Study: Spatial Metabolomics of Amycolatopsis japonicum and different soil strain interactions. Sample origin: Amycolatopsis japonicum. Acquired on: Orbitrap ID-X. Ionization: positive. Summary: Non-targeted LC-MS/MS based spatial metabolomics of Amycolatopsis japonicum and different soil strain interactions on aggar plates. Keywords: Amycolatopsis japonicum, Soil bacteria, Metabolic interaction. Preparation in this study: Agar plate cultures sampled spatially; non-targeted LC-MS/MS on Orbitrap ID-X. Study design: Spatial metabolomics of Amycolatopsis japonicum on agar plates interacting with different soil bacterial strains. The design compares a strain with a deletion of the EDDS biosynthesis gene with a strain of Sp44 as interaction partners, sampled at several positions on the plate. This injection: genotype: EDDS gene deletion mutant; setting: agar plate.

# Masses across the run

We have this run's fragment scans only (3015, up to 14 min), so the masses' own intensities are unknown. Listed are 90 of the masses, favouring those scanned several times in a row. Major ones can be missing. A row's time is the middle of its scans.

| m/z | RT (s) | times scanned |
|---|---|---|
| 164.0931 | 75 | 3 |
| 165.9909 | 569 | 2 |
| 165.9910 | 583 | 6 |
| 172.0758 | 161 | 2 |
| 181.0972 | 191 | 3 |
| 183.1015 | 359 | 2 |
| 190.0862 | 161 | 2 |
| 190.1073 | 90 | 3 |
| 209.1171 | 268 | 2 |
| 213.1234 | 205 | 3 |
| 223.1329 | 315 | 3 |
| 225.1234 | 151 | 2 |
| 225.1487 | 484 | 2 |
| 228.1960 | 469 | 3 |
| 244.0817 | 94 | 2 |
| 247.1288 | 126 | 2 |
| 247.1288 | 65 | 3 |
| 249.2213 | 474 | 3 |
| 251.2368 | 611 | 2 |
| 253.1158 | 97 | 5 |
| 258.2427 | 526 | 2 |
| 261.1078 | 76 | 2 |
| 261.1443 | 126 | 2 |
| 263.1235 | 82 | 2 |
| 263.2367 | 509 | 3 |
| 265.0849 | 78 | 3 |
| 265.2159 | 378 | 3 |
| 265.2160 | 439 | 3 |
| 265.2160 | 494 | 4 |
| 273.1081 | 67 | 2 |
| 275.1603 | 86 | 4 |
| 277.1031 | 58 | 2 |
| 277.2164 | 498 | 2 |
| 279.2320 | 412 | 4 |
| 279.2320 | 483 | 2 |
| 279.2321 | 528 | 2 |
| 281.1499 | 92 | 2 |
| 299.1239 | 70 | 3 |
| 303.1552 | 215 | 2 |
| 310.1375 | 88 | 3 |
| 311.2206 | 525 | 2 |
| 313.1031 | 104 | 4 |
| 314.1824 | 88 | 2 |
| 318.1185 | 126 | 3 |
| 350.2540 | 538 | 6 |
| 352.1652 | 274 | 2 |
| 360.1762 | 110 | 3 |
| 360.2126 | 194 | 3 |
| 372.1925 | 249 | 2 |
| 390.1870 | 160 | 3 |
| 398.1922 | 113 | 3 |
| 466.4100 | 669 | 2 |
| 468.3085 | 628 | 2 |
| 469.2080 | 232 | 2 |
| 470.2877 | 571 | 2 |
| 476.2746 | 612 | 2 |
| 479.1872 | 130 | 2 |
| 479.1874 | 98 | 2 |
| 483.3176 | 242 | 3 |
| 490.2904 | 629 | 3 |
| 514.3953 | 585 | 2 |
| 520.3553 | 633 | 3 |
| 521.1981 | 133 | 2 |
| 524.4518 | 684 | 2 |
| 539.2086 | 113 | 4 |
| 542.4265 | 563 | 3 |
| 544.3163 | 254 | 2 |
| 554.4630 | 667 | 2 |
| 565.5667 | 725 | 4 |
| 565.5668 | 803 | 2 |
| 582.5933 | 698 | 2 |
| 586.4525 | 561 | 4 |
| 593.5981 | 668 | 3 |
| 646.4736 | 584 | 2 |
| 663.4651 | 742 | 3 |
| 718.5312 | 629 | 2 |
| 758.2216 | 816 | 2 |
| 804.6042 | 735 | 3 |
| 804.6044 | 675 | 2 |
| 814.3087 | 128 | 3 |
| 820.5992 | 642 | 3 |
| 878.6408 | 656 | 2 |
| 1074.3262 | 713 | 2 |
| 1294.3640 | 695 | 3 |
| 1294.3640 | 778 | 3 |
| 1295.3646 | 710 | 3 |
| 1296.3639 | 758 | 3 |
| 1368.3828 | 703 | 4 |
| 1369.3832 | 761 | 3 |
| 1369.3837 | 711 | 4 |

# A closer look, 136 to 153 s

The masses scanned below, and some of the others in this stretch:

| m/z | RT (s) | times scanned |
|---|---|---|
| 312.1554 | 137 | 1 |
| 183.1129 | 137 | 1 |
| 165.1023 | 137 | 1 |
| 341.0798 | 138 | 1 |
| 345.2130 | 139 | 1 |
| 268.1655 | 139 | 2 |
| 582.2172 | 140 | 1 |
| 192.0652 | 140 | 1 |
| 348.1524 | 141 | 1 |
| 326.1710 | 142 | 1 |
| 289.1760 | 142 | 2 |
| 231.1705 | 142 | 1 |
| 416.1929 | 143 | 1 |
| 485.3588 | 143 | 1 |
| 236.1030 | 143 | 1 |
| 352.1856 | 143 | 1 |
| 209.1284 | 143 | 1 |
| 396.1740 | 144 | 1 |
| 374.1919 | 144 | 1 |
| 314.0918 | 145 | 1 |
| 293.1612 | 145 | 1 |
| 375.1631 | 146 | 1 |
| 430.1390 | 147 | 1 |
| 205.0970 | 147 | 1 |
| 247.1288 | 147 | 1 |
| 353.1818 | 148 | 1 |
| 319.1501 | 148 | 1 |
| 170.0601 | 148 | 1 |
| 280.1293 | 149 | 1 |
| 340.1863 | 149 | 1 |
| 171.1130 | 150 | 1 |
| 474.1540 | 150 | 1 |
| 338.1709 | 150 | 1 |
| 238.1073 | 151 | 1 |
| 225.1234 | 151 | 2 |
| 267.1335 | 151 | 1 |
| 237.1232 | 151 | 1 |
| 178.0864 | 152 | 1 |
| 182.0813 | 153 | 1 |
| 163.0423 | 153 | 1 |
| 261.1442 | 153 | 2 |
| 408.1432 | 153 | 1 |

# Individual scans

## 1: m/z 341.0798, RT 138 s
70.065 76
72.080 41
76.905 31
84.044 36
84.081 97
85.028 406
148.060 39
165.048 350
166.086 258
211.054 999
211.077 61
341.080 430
Neutral losses: C6H8O6 to 165.048. Tentative formulas, best first: C14H17N2O6S+ 0.88. If right, neutral C14H16N2O6S, [M+H]+. Assuming C14H17N2O6S+: fragment formulas: 211.054 C9H11N2O2S+, 166.086 C9H12NO2+, 165.048 C8H9N2S+, 85.028 C4H5O2+, 84.081 C5H10N+, 72.080 C4H10N+, 70.065 C4H8N+.

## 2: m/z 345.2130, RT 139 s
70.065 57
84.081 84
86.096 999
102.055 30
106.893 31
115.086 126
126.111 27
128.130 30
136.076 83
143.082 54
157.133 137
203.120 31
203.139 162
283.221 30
Ion C15H29N4O5+, likely [M+H]+ of C15H28N4O5; structure open. Confidence 0.97. Likely class: Polypeptides.
Fragment ions:
- 70.065 C4H8N+
- 84.081 C5H10N+
- 86.096 C5H12N+
- 115.086 C5H11N2O+
- 136.076 C8H10NO+
- 143.082 C6H11N2O2+
- 157.133 C8H17N2O+
- 203.139 C9H19N2O3+
Candidates for C15H28N4O5 [M+H]+, with the chance of each:
- CC(C)CC(NC(=O)C(C)NC(=O)C(C)N)C(=O)NC(C)C(=O)O (in silico): 13%
- CCC(C)C(NC(=O)C(C)NC(=O)C(C)N)C(=O)NC(C)C(=O)O (in silico): 7%
- none of these: 80%

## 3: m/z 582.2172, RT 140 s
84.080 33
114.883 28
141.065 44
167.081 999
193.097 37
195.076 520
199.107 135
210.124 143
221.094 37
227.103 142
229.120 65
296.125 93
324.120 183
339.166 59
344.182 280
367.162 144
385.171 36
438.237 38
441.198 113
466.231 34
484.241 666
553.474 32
Ion C21H37N5O12P+, likely [M+H]+ of C21H36N5O12P; structure open. Confidence 0.93.
Fragment ions:
- 141.065 C6H9N2O2+
- 167.081 C8H11N2O2+
- 195.076 C9H11N2O3+
- 199.107 C9H15N2O3+
- 210.124 C10H16N3O2+
- 229.120 C8H22O5P+
- 296.125 C11H23NO6P+
- 339.166 C15H23N4O5+

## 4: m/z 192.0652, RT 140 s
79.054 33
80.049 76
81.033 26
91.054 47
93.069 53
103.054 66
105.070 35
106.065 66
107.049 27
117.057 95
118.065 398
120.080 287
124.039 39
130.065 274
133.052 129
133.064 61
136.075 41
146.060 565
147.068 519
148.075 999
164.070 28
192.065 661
Ion C10H10NO3+, likely [M+H]+ of C10H9NO3; structure open. Confidence 0.94.
Fragment ions:
- 80.049 C5H6N+
- 91.054 C7H7+
- 93.069 C7H9+ (loss of C3HNO3)
- 103.054 C8H7+ (loss of C2H3NO3)
- 106.065 C7H8N+ (loss of C3H2O3)
- 118.065 C8H8N+ (loss of C2H2O3)
- 120.080 C8H10N+ (loss of C2O3)
- 130.065 C9H8N+ (loss of CH2O3)
- 133.052 C8H7NO+•
- 133.064 C9H9O+ (loss of CHNO2)
- 136.075 C8H10NO+ (loss of C2O2)
- 146.060 C9H8NO+ (loss of CH2O2)
- 147.068 C9H9NO+•
- 148.075 C9H10NO+ (loss of CO2)
- 192.065 C10H10NO3+ (precursor)

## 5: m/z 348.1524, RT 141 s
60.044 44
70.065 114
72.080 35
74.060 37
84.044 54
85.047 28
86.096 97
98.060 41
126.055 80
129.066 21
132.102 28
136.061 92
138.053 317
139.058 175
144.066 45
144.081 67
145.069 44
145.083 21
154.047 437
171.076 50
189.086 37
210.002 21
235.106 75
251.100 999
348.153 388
Ion C15H23N3NaO5+, likely [M+Na]+ of C15H23N3O5; structure open. Confidence 0.95.
Fragment ions:
- 60.044 C2H6NO+
- 70.065 C4H8N+
- 84.044 C4H6NO+
- 86.096 C5H12N+
- 98.060 C5H8NO+
- 126.055 C6H8NO2+
- 144.066 C6H10NO3+
- 144.081 C10H10N+
- 154.047 C5H9NNaO3+
- 171.076 C7H11N2O3+
- 235.106 C10H16N2NaO3+
- 251.100 C10H16N2NaO4+ (loss of C5H7NO)
- 348.153 C15H23N3NaO5+ (precursor)
Candidates for C15H23N3O5 [M+Na]+, with the chance of each:
- O=C(O)C1CCCN1C(=O)C1CCCN1C(=O)C1CC(O)CN1: 17%
- CC(=O)NC(C)C(=O)N1CCCC1C(=O)N1CCCC1C(=O)O (in silico): 5%
- none of these: 78%

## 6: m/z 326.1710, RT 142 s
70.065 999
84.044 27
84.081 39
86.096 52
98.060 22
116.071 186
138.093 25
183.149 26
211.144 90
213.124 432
Comes out with scan 5, and together they fit one molecule, C15H23N3O5, as [M+Na]+ there and [M+H]+ here. That would make the ion C15H24N3O5+.
Fragment ions:
- 70.065 C4H8N+
- 86.096 C5H12N+
- 116.071 C5H10NO2+
- 211.144 C11H19N2O2+
- 213.124 C10H17N2O3+

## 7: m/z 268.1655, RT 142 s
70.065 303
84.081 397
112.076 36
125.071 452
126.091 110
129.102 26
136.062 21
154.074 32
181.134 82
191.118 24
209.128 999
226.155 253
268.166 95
Ion C13H22N3O3+, likely [M+H]+ of C13H21N3O3; structure open. Confidence 0.92.
Fragment ions:
- 70.065 C4H8N+
- 84.081 C5H10N+
- 125.071 C6H9N2O+
- 126.091 C7H12NO+
- 181.134 C10H17N2O+ (loss of C3H5NO2)
- 209.128 C11H17N2O2+ (loss of C2H5NO)
- 226.155 C11H20N3O2+ (loss of C2H2O)
- 268.166 C13H22N3O3+ (precursor)
Candidates for C13H21N3O3 [M+H]+, with the chance of each:
- CC(=O)NCCCCC1NC(=O)C2CCCN2C1=O (in silico): 21%
- none of these: 79%

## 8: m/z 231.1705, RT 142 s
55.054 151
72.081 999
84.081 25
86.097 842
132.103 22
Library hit: ValylIsoleucine; C11H22N2O3; [M+H]+; CCC(C)C(NC(=O)C(N)C(C)C)C(=O)O. Stereochemistry is not determined. (Organic acids and derivatives / Carboxylic acids and derivatives).
Fragment ions:
- 55.054 C4H7+
- 72.081 C4H10N+
- 84.081 C5H10N+
- 86.097 C5H12N+
- 132.103 C6H14NO2+ (loss of C5H9NO)

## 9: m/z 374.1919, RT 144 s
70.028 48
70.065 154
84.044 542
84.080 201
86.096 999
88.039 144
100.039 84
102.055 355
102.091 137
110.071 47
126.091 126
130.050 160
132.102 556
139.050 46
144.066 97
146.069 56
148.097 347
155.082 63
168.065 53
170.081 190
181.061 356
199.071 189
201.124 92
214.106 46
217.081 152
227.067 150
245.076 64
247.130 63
Ion C16H28N3O7+, likely [M+H]+ of C16H27N3O7; structure open. Confidence 0.80.
Fragment ions:
- 70.028 C3H4NO+
- 70.065 C4H8N+
- 84.044 C4H6NO+
- 84.080 C5H10N+
- 86.096 C5H12N+
- 88.039 C3H6NO2+
- 100.039 C4H6NO2+
- 102.055 C4H8NO2+
- 102.091 C5H12NO+
- 110.071 C5H8N3+
- 126.091 C7H12NO+
- 130.050 C5H8NO3+
- 132.102 C6H14NO2+
- 139.050 C6H7N2O2+
- 144.066 C6H10NO3+
- 148.097 C6H14NO3+
- 155.082 C7H11N2O2+
- 168.065 C8H10NO3+
- 170.081 C8H12NO3+
- 181.061 C8H9N2O3+
- 199.071 C8H11N2O4+
- 217.081 C8H13N2O5+
- 227.067 C9H11N2O5+
- 245.076 C9H13N2O6+

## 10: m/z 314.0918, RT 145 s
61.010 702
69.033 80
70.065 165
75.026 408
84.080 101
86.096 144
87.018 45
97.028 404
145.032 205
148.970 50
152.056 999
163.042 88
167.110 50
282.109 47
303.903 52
Ion C11H16N5O4S+, likely [M+H]+ of C11H15N5O4S; structure open. Confidence 0.95. Likely class: 5'-deoxyribonucleosides.
Fragment ions:
- 61.010 C2H5S+
- 69.033 C4H5O+
- 70.065 C4H8N+
- 75.026 C3H7S+
- 84.080 C5H10N+
- 86.096 C5H12N+
- 97.028 C5H5O2+
- 145.032 C6H9O2S+
- 152.056 C5H6N5O+
- 163.042 C6H11O3S+
Candidates for C11H15N5O4S [M+H]+, with the chance of each:
- CSCC1OC(n2cnc3c(=O)[nH]c(N)nc32)C(O)C1O: 51%
- CSCC1OC(n2c(=O)[nH]c3c(N)ncnc32)C(O)C1O: 4%
- none of these: 45%

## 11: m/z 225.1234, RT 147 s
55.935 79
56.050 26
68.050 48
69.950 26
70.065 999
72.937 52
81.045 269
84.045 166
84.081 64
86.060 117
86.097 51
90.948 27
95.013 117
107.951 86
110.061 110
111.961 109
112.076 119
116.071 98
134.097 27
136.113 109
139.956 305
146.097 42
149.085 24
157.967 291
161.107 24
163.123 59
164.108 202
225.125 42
Ion C11H17N2O3+, likely [M+H]+ of C11H16N2O3; structure open. Confidence 0.86.
Fragment ions:
- 68.050 C4H6N+
- 70.065 C4H8N+
- 81.045 C4H5N2+
- 84.045 C4H6NO+
- 84.081 C5H10N+
- 86.060 C4H8NO+
- 86.097 C5H12N+
- 95.013 C5H3O2+
- 110.061 C6H8NO+
- 112.076 C6H10NO+
- 116.071 C5H10NO2+
- 136.113 C9H14N+ (loss of C2H3NO3)
- 163.123 C10H15N2+ (loss of CH2O3)
- 225.125 C11H17N2O3+ (precursor)

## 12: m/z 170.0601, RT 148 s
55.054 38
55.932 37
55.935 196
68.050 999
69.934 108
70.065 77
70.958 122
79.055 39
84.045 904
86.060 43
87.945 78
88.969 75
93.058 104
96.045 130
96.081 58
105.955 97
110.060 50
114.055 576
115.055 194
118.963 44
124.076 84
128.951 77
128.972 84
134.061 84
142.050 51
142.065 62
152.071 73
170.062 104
Tentative composition C11H8NO+. May be an in-source fragment.

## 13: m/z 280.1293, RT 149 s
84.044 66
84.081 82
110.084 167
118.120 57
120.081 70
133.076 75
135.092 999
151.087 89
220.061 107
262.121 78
Formula C13H17N3O4 ([M+H]+), rings plus double bonds: 7. No structure assigned.
Fragment ions:
- 84.044 C4H6NO+
- 84.081 C5H10N+
- 120.081 C8H10N+
- 133.076 C8H9N2+
- 135.092 C8H11N2+
- 151.087 C8H11N2O+
- 220.061 C11H10NO4+ (loss of C2H8N2)

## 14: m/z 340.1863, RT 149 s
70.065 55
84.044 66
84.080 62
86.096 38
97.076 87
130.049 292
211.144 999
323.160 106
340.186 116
Composition C16H26N3O5+; not identified further. Confidence 0.99. Likely class: Carboxylic acids and derivatives.
Fragment ions:
- 70.065 C4H8N+
- 84.044 C4H6NO+
- 84.080 C5H10N+
- 97.076 C5H9N2+
- 130.049 C5H8NO3+
- 211.144 C11H19N2O2+
- 323.160 C16H23N2O5+ (loss of NH3)
- 340.186 C16H26N3O5+ (precursor)

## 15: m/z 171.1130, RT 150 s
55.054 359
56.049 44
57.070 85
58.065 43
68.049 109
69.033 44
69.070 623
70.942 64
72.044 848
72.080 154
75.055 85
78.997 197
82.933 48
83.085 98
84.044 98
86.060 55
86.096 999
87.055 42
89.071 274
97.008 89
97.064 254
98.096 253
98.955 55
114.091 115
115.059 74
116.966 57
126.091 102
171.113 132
Ion C8H15N2O2+, likely [M+H]+ of C8H14N2O2; structure open. Confidence 0.85.
Fragment ions:
- 55.054 C4H7+
- 56.049 C3H6N+
- 57.070 C4H9+
- 58.065 C3H8N+
- 68.049 C4H6N+
- 69.033 C4H5O+
- 69.070 C5H9+
- 72.044 C3H6NO+ (loss of C5H9NO)
- 72.080 C4H10N+ (loss of C4H5NO2)
- 75.055 C2H7N2O+ (loss of C6H8O)
- 83.085 C6H11+ (loss of C2H4N2O2)
- 84.044 C4H6NO+ (loss of C4H9NO)
- 86.060 C4H8NO+ (loss of C4H7NO)
- 86.096 C5H12N+ (loss of C3H3NO2)
- 87.055 C3H7N2O+ (loss of C5H8O)
- 89.071 C3H9N2O+ (loss of C5H6O)
- 97.064 C6H9O+ (loss of C2H6N2O)
- 98.096 C6H12N+ (loss of C2H3NO2)
- 114.091 C6H12NO+ (loss of C2H3NO)
- 126.091 C7H12NO+ (loss of CH3NO)
- 171.113 C8H15N2O2+ (precursor)

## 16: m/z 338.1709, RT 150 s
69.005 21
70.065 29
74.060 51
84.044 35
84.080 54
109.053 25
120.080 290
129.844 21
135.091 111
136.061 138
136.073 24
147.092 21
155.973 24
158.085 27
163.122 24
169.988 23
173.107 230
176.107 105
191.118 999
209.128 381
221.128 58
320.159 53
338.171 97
Composition C16H24N3O5+; not identified further. Confidence 0.95. Likely class: Carboxylic acids and derivatives.
Fragment ions:
- 74.060 C3H8NO+
- 84.080 C5H10N+
- 120.080 C8H10N+
- 135.091 C8H11N2+
- 173.107 C11H13N2+
- 176.107 C11H14NO+
- 191.118 C11H15N2O+
- 209.128 C11H17N2O2+
- 221.128 C12H17N2O2+
- 320.159 C16H22N3O4+ (loss of H2O)
- 338.171 C16H24N3O5+ (precursor)

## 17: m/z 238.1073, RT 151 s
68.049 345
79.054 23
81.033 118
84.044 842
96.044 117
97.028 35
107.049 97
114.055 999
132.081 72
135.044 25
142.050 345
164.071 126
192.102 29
Ion C12H16NO4+, likely [M+H]+ of C12H15NO4; structure open. Confidence 0.86.
Fragment ions:
- 68.049 C4H6N+
- 81.033 C5H5O+
- 84.044 C4H6NO+
- 96.044 C5H6NO+
- 107.049 C7H7O+
- 114.055 C5H8NO2+
- 132.081 C9H10N+
- 142.050 C6H8NO3+ (loss of C6H8O)
- 164.071 C9H10NO2+ (loss of C3H6O2)

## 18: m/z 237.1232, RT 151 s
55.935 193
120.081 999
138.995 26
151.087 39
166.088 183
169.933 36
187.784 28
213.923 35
Ion C12H17N2O3+, likely [M+H]+ of C12H16N2O3; structure open. A better scan would help confirm this. Confidence 0.91.
Fragment ions:
- 120.081 C8H10N+

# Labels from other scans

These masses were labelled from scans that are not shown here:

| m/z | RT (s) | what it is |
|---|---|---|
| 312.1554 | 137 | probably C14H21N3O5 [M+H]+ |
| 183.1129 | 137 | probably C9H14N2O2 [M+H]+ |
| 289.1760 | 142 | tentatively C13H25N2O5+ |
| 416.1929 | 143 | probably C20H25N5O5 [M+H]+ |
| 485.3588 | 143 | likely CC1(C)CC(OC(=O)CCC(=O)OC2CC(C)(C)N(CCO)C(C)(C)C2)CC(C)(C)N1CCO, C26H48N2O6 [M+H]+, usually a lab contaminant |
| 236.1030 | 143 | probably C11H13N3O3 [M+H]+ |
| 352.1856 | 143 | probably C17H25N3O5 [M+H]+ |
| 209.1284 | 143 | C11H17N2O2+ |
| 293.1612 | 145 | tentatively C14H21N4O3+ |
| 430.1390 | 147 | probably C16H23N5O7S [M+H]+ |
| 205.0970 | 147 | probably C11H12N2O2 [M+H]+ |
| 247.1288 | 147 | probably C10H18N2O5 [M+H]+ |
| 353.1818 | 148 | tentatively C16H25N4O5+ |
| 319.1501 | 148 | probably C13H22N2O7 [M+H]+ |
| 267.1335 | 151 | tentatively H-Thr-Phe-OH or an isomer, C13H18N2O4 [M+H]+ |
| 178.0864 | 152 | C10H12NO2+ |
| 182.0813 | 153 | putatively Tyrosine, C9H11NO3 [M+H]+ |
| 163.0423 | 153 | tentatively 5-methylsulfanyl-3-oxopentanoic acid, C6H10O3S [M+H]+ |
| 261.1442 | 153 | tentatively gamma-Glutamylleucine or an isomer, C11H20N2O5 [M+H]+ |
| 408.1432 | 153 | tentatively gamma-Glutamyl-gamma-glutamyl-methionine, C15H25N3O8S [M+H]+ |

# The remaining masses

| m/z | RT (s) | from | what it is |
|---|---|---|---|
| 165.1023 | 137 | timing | probably [M+H-H2O]+ of the molecule that gives 183.1129 (C9H14N2O2) |
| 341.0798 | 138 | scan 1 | unknown |
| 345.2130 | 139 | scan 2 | probably C15H28N4O5 [M+H]+ |
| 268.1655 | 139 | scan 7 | probably C13H21N3O3 [M+H]+ |
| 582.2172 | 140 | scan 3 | probably C21H36N5O12P [M+H]+ |
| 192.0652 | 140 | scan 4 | probably C10H9NO3 [M+H]+ |
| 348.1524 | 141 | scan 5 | probably C15H23N3O5 [M+Na]+ |
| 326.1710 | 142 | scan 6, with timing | probably [M+H]+ of the molecule that gives 348.1524 (C15H23N3O5) |
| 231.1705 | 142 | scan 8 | putatively ValylIsoleucine or an isomer, C11H22N2O3 [M+H]+ |
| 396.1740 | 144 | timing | probably [M+Na]+ of the molecule that gives 374.1919 (C16H27N3O7) |
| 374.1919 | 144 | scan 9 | probably C16H27N3O7 [M+H]+ |
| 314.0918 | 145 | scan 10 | probably C11H15N5O4S [M+H]+ |
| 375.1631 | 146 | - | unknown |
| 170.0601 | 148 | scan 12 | tentatively C11H8NO+ |
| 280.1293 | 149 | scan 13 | probably C13H17N3O4 [M+H]+ |
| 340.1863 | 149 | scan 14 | C16H26N3O5+ |
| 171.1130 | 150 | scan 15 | probably C8H14N2O2 [M+H]+ |
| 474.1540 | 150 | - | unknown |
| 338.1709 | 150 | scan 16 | C16H24N3O5+ |
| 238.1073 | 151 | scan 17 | probably C12H15NO4 [M+H]+ |
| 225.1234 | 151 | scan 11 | probably C11H16N2O3 [M+H]+ |
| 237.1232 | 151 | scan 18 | probably C12H16N2O3 [M+H]+ |

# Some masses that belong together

- At 137 s, 2 masses probably come from one molecule, C9H14N2O2: 183.1129 [M+H]+ and 165.1023 [M+H-H2O]+.
- At 141 s, 2 masses probably come from one molecule, C15H23N3O5: 348.1524 [M+Na]+ and 326.1710 [M+H]+.
- At 144 s, 2 masses probably come from one molecule, C16H27N3O7: 374.1919 [M+H]+ and 396.1740 [M+Na]+.